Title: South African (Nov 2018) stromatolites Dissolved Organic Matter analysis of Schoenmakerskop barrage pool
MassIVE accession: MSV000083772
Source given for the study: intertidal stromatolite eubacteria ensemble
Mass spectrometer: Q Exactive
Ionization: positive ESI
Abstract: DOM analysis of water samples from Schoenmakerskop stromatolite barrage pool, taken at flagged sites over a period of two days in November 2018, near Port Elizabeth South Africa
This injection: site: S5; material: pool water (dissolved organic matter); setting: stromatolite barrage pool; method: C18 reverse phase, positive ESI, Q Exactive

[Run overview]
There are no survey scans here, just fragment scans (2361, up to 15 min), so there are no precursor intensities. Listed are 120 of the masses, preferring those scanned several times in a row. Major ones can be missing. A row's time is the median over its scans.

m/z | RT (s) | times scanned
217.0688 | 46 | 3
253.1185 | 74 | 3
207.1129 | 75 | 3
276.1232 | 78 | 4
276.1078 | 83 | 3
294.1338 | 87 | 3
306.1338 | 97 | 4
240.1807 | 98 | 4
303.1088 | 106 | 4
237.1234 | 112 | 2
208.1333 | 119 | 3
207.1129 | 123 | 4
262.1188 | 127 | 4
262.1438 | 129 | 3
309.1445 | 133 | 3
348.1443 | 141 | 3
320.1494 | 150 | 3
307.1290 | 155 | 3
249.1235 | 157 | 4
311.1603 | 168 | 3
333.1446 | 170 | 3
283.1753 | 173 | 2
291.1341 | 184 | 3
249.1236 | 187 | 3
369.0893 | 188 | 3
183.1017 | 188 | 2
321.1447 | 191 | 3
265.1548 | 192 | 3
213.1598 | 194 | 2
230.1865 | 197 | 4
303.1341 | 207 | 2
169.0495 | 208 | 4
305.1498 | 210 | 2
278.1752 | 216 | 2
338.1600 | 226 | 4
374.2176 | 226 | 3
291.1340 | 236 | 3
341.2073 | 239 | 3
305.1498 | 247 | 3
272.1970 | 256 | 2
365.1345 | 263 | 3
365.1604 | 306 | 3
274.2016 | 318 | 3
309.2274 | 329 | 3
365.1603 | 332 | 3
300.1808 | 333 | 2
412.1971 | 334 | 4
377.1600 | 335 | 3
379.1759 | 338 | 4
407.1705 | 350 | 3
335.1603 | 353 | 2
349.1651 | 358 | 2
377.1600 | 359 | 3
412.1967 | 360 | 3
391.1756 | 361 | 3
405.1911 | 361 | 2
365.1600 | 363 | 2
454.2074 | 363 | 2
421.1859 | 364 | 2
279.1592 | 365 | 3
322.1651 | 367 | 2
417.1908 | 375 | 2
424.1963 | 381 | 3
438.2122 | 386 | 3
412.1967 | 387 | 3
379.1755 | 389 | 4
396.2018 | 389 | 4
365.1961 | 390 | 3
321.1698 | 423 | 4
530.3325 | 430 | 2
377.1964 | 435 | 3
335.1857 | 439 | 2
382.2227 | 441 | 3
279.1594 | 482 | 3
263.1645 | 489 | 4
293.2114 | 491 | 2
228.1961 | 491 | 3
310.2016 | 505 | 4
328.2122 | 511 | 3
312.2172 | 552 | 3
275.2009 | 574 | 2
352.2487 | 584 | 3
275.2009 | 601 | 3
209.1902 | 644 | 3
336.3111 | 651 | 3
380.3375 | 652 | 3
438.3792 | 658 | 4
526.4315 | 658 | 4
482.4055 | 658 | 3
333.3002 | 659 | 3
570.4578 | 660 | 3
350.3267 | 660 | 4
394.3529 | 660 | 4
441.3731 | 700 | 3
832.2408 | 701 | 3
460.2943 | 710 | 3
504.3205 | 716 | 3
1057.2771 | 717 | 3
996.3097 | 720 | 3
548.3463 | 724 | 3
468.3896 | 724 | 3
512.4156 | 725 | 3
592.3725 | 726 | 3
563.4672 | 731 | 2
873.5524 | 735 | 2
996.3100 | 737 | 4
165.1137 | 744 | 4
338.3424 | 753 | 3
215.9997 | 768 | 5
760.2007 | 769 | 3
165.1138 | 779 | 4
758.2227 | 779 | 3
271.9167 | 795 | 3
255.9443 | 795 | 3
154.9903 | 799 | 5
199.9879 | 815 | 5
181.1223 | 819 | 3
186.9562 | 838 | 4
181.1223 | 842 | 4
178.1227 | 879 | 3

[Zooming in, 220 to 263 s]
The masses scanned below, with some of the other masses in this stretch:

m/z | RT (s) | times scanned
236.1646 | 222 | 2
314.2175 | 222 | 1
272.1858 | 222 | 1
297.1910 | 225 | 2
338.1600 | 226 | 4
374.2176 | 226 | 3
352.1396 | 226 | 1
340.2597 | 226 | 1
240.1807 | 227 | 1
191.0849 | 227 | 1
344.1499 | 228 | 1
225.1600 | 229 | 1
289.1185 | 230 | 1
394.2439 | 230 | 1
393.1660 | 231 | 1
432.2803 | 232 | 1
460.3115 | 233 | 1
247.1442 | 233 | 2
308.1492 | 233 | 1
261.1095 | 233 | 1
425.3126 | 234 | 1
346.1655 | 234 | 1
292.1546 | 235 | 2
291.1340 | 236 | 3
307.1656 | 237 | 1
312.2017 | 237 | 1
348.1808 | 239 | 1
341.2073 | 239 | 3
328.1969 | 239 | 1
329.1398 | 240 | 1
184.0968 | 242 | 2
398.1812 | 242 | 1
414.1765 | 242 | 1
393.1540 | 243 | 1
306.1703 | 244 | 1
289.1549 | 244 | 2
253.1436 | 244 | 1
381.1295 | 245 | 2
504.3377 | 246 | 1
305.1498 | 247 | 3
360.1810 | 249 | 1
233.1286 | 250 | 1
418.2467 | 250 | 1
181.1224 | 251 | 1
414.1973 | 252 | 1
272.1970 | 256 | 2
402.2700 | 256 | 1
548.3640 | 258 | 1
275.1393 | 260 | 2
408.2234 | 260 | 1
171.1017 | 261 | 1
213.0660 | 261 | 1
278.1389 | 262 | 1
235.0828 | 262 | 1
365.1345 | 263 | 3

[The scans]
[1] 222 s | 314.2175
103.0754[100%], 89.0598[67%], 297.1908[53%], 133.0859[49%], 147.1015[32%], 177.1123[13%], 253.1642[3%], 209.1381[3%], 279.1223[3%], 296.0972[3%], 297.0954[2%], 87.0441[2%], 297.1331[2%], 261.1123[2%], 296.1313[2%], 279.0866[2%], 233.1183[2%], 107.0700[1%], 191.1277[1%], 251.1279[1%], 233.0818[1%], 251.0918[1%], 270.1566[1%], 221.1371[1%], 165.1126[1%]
Likely hexaethylene glycol monomethyl ether, COCCOCCOCCOCCOCCOCCO (C13H28O7, [M+NH4]+). Confidence 0.80. Class: Organooxygen compounds.
Possible structures for C13H28O7 [M+NH4]+ (probability): hexaethylene glycol monomethyl ether, COCCOCCOCCOCCOCCOCCO 80% | other 20%
Peaks: 89.0598: C4H9O2+ | 103.0754: C5H11O2+ (piece *CCOCCOC) | 147.1015: C7H15O3+ (piece *CCOCCOCCOC) | 297.1908: C13H29O7+

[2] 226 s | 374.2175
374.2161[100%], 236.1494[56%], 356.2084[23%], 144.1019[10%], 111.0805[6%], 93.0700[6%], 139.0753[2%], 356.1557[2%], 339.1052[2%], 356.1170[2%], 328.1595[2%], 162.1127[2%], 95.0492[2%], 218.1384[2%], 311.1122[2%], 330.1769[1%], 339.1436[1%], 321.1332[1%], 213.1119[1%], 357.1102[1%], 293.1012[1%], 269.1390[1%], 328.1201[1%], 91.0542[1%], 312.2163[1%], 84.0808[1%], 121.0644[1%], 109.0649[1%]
A weak lead: LDGTS 8:2;O, C18H31NO7, [M+H]+. Confidence 0.53.
Peaks: 93.0700: C7H9+ | 111.0805: C7H11O+ | 139.0753: C8H11O2+ | 144.1019: C7H14NO2+ | 236.1494: C10H22NO5+ | 374.2161: precursor

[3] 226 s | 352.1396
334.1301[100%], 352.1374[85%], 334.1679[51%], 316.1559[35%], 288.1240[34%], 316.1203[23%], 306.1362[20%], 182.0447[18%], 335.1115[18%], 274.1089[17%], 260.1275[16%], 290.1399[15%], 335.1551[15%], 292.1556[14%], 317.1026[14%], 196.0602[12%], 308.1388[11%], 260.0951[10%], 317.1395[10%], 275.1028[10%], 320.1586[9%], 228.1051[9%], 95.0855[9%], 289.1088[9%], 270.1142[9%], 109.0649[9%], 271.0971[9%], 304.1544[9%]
Ion formula C17H22NO7+; adduct and structure open.

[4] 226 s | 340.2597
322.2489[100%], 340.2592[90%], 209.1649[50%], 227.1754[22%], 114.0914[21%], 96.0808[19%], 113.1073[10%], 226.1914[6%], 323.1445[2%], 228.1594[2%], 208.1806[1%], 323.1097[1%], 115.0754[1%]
Likely O=C1CCCCCNC(=O)CCCCCNC(=O)CCCCCN1 (C18H33N3O3, [M+H]+). Confidence 0.75. Class: Lactams.
Possible structures for C18H33N3O3 [M+H]+ (probability): O=C1CCCCCNC(=O)CCCCCNC(=O)CCCCCN1 75% | other 25%
Peaks: 96.0808: C6H10N+ | 113.1073: C6H13N2+ | 114.0914: C6H12NO+ | 209.1649: C12H21N2O+ | 226.1914: C12H24N3O+ | 227.1754: C12H23N2O2+ | 322.2489: C18H32N3O2+ | 340.2592: precursor

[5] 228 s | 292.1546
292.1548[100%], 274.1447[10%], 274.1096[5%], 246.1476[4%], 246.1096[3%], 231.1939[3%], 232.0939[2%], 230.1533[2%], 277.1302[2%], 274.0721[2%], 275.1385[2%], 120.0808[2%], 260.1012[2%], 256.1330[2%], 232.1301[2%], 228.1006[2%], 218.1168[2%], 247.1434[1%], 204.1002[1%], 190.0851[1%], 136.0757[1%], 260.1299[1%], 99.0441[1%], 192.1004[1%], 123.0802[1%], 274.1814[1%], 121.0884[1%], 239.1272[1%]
C16H22NO4+; most likely C16H21NO4 as [M+H]+. No structure assigned.

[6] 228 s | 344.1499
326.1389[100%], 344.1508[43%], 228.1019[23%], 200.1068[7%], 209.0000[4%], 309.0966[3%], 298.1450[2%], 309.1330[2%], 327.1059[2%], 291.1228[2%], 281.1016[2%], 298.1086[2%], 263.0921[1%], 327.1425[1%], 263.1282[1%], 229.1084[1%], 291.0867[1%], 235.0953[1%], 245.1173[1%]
Best ion formula, uncertain: C19H22NO5+. Confidence 0.53.
Peaks: 200.1068: C13H14NO+ | 228.1019: C14H14NO2+ | 326.1389: C19H20NO4+ | 344.1508: precursor

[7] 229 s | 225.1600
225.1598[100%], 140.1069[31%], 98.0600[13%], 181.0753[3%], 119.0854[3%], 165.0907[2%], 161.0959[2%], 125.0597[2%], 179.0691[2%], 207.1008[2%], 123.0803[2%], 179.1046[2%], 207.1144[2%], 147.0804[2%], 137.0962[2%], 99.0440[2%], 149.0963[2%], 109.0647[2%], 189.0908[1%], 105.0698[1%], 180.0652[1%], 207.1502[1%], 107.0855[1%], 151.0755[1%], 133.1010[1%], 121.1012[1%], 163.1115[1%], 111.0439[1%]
C12H21N2O2+; most likely C12H20N2O2 as [M+H]+. No structure assigned. Confidence 0.82.
Possible structures for C12H20N2O2 [M+H]+ (probability): 1-[4-(2-oxopyrrolidin-1-yl)butyl]pyrrolidin-2-one, O=C1CCCN1CCCCN1CCCC1=O 11% | N-[4-[[(E)-but-2-enoyl]amino]butyl]but-2-enamide, CC=CC(=O)NCCCCNC(=O)C=CC 6% | other 83%
Peaks: 98.0600: C5H8NO+ | 99.0440: C5H7O2+ | 105.0698: C8H9+ | 107.0855: C8H11+ | 109.0647: C7H9O+ | 119.0854: C9H11+ | 125.0597: C7H9O2+ | 137.0962: C9H13O+ | 140.1069: C8H14NO+ | 147.0804: C10H11O+ | 149.0963: C10H13O+ | 151.0755: C9H11O2+ | 161.0959: C11H13O+ | 163.1115: C11H15O+ | 165.0907: C10H13O2+ | 207.1502: C12H19N2O+ | 225.1598: precursor

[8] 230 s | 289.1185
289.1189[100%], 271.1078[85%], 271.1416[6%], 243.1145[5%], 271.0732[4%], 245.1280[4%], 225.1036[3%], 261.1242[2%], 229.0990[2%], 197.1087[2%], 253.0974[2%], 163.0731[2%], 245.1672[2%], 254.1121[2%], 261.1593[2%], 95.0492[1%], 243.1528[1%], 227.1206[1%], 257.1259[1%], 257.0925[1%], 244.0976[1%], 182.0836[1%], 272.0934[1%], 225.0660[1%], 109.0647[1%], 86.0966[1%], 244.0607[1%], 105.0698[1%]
C15H17N2O4+; most likely C15H16N2O4 as [M+H]+. No structure assigned. Confidence 0.79.
Peaks: 245.1280: C14H17N2O2+ | 271.1078: C15H15N2O3+ | 289.1189: precursor

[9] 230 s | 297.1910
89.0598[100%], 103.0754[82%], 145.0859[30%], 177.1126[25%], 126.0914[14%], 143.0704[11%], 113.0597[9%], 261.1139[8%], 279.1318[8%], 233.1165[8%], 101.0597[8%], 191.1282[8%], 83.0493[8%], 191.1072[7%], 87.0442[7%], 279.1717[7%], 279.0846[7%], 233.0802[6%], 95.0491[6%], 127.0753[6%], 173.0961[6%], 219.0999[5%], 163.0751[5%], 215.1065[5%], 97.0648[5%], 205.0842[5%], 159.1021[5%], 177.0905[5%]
Elutes with scan 1, and the two masses fit one molecule, C13H28O7, as [M+NH4]+ there and [M+H]+ here. From this scan alone: By mass alone: 126.0914 C7H12NO+, 103.0754 C5H11O2+, 95.0491 C6H7O+, 89.0598 C4H9O2+, 87.0442 C4H7O2+, 83.0493 C5H7O+. Possible markers: 89.0598 (polyethylene glycol unit).

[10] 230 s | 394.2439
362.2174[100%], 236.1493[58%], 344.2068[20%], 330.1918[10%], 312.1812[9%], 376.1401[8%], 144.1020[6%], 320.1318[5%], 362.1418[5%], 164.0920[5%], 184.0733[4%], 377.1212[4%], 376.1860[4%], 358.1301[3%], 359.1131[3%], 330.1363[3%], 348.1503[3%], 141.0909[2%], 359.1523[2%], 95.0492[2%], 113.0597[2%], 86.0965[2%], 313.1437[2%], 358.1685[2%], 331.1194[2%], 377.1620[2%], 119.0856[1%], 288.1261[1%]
C18H36NO8+; most likely C18H35NO8 as [M+H]+. No structure assigned. Confidence 0.74.
Peaks: 144.1020: C7H14NO2+ | 164.0920: C6H14NO4+ | 236.1493: C10H22NO5+ | 312.1812: C16H26NO5+ | 330.1918: C16H28NO6+ | 344.2068: C17H30NO6+ | 362.2174: C17H32NO7+

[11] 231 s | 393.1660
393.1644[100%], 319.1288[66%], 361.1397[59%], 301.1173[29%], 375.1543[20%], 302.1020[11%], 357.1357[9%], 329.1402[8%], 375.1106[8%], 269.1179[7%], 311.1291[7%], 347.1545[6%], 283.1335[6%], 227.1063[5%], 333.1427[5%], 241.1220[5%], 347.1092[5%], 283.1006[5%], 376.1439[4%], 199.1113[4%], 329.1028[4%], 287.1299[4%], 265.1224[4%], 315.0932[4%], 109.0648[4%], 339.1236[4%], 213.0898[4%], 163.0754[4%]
Best ion formula, uncertain: C19H25N2O7+. Confidence 0.79.
Peaks: 109.0648: C7H9O+ | 163.0754: C10H11O2+ | 199.1113: C14H15O+ | 227.1063: C15H15O2+ | 241.1220: C16H17O2+ | 265.1224: C18H17O2+ | 269.1179: C17H17O3+ | 283.1335: C18H19O3+ | 301.1173: C16H17N2O4+ | 302.1020: C16H16NO5+ | 319.1288: C16H19N2O5+ | 329.1028: C18H17O6+ | 361.1397: C18H21N2O6+ | 375.1543: C19H23N2O6+ | 393.1644: precursor

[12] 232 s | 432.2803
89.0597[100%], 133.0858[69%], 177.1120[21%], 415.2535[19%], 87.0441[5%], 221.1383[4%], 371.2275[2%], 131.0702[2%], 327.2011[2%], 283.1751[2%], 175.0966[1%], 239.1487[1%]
Likely Nonaethylene glycol, OCCOCCOCCOCCOCCOCCOCCOCCOCCO (C18H38O10, [M+NH4]+). Confidence 0.88.
Possible structures for C18H38O10 [M+NH4]+ (probability): Nonaethylene glycol, OCCOCCOCCOCCOCCOCCOCCOCCOCCO 88% | other 12%
Peaks: 87.0441: C4H7O2+ | 89.0597: C4H9O2+ (piece *CCOCCO) | 177.1120: C8H17O4+ (piece *CCOCCOCCOCCO) | 415.2535: C18H39O10+

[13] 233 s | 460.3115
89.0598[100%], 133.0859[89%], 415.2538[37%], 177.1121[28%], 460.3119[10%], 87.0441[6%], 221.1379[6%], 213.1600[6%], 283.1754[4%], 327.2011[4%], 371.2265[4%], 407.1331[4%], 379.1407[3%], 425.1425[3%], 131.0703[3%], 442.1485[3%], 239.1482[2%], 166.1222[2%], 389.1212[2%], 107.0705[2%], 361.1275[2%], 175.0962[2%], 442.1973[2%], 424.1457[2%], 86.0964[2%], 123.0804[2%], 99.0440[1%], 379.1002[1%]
[M+NH4]+ of C20H42O10; best candidate, uncertain: PEG-10EO, CCOCCOCCOCCOCCOCCOCCOCCOCCOCCO. Confidence 0.53.
Possible structures for C20H42O10 [M+NH4]+ (probability): PEG-10EO, CCOCCOCCOCCOCCOCCOCCOCCOCCOCCO 53% | other 47%
Peaks: 87.0441: C4H7O2+ | 89.0598: C4H9O2+ | 177.1121: C8H17O4+ | 221.1379: C10H21O5+ | 283.1754: C12H27O7+ | 327.2011: C14H31O8+ | 415.2538: C18H39O10+ | 460.3119: precursor

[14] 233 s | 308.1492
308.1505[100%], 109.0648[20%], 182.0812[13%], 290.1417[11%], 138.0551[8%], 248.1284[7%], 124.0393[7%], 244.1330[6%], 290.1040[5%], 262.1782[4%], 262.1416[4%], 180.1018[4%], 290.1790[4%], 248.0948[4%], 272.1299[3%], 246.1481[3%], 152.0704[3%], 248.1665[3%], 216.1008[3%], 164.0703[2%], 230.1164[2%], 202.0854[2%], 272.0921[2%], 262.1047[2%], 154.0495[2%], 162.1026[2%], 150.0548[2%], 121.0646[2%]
C16H22NO5+; most likely C16H21NO5 as [M+H]+. No structure assigned. Confidence 0.77.
Peaks: 109.0648: C7H9O+ | 121.0646: C8H9O+ | 124.0393: C6H6NO2+ | 138.0551: C7H8NO2+ | 150.0548: C8H8NO2+ | 152.0704: C8H10NO2+ | 154.0495: C7H8NO3+ | 164.0703: C9H10NO2+ | 180.1018: C10H14NO2+ | 182.0812: C9H12NO3+ | 202.0854: C12H12NO2+ | 244.1330: C15H18NO2+ | 246.1481: C15H20NO2+ | 248.1284: C14H18NO3+ | 308.1505: precursor

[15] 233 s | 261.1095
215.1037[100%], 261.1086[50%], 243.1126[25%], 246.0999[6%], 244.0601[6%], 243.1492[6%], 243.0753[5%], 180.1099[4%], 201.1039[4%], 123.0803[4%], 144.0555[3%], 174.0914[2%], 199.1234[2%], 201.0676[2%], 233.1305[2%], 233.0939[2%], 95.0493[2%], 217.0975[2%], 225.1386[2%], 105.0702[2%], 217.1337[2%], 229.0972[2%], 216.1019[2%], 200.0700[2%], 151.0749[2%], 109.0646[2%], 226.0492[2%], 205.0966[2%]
Neutral losses: CH2O2 to 215.1037.

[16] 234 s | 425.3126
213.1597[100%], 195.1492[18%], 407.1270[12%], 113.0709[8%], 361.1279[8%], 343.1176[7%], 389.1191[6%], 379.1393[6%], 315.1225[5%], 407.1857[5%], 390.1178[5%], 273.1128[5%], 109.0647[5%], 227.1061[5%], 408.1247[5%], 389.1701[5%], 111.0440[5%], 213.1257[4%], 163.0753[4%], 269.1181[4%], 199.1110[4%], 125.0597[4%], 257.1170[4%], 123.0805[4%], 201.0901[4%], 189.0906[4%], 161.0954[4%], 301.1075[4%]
Best ion formula, uncertain: C22H41N4O4+. Confidence 0.82.
Peaks: 109.0647: C7H9O+ | 111.0440: C6H7O2+ | 113.0709: C5H9N2O+ | 125.0597: C7H9O2+ | 163.0753: C10H11O2+ | 195.1492: C11H19N2O+ | 199.1110: C14H15O+ | 213.1597: C11H21N2O2+ | 227.1061: C15H15O2+

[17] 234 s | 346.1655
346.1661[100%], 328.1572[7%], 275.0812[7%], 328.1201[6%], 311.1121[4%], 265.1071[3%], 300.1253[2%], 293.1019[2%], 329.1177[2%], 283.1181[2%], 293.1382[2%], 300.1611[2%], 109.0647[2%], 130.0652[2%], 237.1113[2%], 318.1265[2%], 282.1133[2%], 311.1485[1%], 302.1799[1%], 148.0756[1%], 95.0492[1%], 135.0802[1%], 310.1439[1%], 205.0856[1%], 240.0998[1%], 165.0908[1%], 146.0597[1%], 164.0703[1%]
Neutral losses: 2 H2O to 310.1439. By mass alone: 146.0597 C9H8NO+, 135.0802 C9H11O+, 130.0652 C9H8N+, 109.0647 C7H9O+, 95.0492 C6H7O+. Possible markers: 130.0652 (indole methylene).

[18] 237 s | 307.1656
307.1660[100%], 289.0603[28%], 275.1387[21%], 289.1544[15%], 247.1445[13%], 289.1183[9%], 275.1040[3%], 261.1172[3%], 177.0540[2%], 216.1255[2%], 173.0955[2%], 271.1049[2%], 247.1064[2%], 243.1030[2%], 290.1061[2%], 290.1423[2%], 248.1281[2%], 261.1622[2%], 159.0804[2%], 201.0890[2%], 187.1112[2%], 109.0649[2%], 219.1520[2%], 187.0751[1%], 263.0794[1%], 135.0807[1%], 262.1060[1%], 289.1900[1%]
C16H23N2O4+; most likely C16H22N2O4 as [M+H]+. No structure assigned. Confidence 0.80.
Possible structures for C16H22N2O4 [M+H]+ (probability): Diatretol, COC1(CC(C)C)NC(=O)C(O)(Cc2ccccc2)NC1=O 23% | other 77%
Peaks: 109.0649: C7H9O+ | 135.0807: C9H11O+ | 159.0804: C11H11O+ | 173.0955: C12H13O+ | 177.0540: C10H9O3+ | 187.0751: C12H11O2+ | 187.1112: C13H15O+ | 247.1445: C14H19N2O2+ | 248.1281: C14H18NO3+ | 275.1387: C15H19N2O3+ | 289.1544: C16H21N2O3+ | 307.1660: precursor

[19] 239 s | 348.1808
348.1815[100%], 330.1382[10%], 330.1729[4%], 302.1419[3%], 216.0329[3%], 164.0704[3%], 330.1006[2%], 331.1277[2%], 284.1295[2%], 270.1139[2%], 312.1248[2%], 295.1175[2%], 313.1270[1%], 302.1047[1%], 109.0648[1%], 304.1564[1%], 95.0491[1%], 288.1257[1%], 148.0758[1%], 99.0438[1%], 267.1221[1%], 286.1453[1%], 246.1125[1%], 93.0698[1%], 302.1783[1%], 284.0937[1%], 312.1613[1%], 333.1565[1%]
Best ion formula, uncertain: C19H26NO5+. This spectrum alone may not be enough to confirm it.

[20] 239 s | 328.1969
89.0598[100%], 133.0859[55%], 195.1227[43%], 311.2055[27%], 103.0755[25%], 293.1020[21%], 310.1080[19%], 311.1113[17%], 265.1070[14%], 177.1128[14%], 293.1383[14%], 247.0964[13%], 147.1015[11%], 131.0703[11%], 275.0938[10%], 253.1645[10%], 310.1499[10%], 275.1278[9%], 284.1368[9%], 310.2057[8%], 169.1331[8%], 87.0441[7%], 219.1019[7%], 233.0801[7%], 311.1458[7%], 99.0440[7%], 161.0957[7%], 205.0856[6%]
Tentatively COC(=O)COCCOCCOCCOCCOCCO or a related isomer (C13H26O8, [M+NH4]+). A better scan would help confirm this. Confidence 0.51.
Possible structures for C13H26O8 [M+NH4]+ (probability): COC(=O)COCCOCCOCCOCCOCCO 21% | other 79%
Peaks: 87.0441: C4H7O2+ | 89.0598: C4H9O2+ | 99.0440: C5H7O2+ | 103.0755: C5H11O2+ | 131.0703: C6H11O3+ | 147.1015: C7H15O3+ | 161.0957: C11H13O+ | 177.1128: C8H17O4+ | 195.1227: C8H19O5+ | 253.1645: C11H25O6+

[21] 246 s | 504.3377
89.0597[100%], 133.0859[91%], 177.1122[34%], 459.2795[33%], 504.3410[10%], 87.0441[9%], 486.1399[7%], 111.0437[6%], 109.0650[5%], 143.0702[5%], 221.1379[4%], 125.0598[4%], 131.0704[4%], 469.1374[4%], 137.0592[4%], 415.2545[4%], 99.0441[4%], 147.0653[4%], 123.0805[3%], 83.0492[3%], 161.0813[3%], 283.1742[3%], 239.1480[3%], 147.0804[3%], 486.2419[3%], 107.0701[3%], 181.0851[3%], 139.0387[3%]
C22H50NO11+; most likely C22H46O11 as [M+NH4]+. No structure assigned. Confidence 0.91.
Possible structures for C22H46O11 [M+NH4]+ (probability): CCOCCOCCOCCOCCOCCOCCOCCOCCOCCOCCO 57% | OCCOCCOCCOCCOCCCCOCCOCCOCCOCCOCCO 3% | other 40%
Peaks: 87.0441: C4H7O2+ | 89.0597: C4H9O2+ | 109.0650: C7H9O+ | 111.0437: C6H7O2+ | 143.0702: C7H11O3+ | 177.1122: C8H17O4+ | 221.1379: C10H21O5+ | 459.2795: C20H43O11+ | 504.3410: precursor

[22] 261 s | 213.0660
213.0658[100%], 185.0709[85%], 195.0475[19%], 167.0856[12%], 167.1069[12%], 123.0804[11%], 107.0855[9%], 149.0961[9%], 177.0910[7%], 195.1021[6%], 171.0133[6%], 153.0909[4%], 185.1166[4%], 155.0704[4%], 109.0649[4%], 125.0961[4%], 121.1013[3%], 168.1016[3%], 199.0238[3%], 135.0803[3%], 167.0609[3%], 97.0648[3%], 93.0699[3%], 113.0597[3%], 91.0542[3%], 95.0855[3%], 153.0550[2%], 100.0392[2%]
C12H9N2O2+; most likely C12H8N2O2 as [M+H]+. No structure assigned. Confidence 0.98.
Possible structures for C12H8N2O2 [M+H]+ (probability): 9H-pyrido[3,4-b]indole-3-carboxylic acid, O=C(O)c1cc2c(cn1)[nH]c1ccccc12 22% | other 78%
Peaks: 185.0709: C11H9N2O+ | 213.0658: precursor

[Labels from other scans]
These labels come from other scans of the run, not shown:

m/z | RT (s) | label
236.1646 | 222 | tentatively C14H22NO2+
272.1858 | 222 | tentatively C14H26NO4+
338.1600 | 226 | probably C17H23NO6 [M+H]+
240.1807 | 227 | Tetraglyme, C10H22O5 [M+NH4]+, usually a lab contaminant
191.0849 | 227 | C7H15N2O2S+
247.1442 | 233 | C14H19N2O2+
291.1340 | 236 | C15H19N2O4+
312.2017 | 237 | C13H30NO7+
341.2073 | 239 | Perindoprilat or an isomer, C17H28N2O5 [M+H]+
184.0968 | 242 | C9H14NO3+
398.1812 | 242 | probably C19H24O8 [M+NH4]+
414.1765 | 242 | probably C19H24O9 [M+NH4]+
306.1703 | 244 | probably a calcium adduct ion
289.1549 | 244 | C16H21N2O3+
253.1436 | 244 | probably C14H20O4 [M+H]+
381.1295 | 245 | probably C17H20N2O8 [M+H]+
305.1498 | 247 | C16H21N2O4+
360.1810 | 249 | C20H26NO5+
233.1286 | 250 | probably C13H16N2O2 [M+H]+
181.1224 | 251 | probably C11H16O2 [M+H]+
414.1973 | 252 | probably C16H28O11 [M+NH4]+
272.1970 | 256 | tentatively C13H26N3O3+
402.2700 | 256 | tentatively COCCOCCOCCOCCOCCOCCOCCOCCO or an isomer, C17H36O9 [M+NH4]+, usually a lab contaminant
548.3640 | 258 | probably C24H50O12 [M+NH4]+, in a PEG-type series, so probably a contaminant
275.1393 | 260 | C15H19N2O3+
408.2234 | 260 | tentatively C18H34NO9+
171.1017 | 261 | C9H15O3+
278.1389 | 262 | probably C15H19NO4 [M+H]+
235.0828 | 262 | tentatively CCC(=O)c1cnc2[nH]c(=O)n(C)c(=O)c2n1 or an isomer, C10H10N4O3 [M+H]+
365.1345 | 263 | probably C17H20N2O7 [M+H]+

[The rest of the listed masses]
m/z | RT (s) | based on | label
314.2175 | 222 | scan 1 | likely hexaethylene glycol monomethyl ether, C13H28O7 [M+NH4]+, usually a lab contaminant
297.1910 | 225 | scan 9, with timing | probably [M+H]+ of the molecule that gives 314.2175 (likely hexaethylene glycol monomethyl ether), usually a lab contaminant
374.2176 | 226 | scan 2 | tentatively LDGTS 8:2;O, C18H31NO7 [M+H]+
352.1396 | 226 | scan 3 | probably C17H22NO7+
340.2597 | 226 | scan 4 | likely O=C1CCCCCNC(=O)CCCCCNC(=O)CCCCCN1, C18H33N3O3 [M+H]+, usually a lab contaminant
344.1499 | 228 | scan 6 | tentatively C19H22NO5+
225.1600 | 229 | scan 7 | probably C12H20N2O2 [M+H]+
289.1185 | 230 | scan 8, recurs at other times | probably C15H16N2O4 [M+H]+ (perhaps background, or a peak's tail)
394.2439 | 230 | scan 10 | probably C18H35NO8 [M+H]+
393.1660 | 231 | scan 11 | tentatively C19H25N2O7+
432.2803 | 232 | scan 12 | likely Nonaethylene glycol, C18H38O10 [M+NH4]+, usually a lab contaminant
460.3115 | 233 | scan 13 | tentatively PEG-10EO, C20H42O10 [M+NH4]+, usually a lab contaminant
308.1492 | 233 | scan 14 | probably C16H21NO5 [M+H]+
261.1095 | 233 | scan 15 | no label
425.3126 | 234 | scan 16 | tentatively C22H41N4O4+
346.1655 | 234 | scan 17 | no label
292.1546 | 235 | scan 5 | probably C16H21NO4 [M+H]+
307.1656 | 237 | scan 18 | probably C16H22N2O4 [M+H]+
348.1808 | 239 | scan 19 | tentatively C19H26NO5+
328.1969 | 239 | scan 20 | tentatively COC(=O)COCCOCCOCCOCCOCCO or an isomer, C13H26O8 [M+NH4]+, usually a lab contaminant
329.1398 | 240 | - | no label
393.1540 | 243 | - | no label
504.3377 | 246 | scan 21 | probably C22H46O11 [M+NH4]+, in a PEG-type series, so probably a contaminant
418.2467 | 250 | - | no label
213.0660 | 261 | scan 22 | probably C12H8N2O2 [M+H]+

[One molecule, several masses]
- At 222 s, 2 masses probably come from one molecule, likely hexaethylene glycol monomethyl ether (C13H28O7), usually a lab contaminant: 314.2175 [M+NH4]+ and 297.1910 [M+H]+.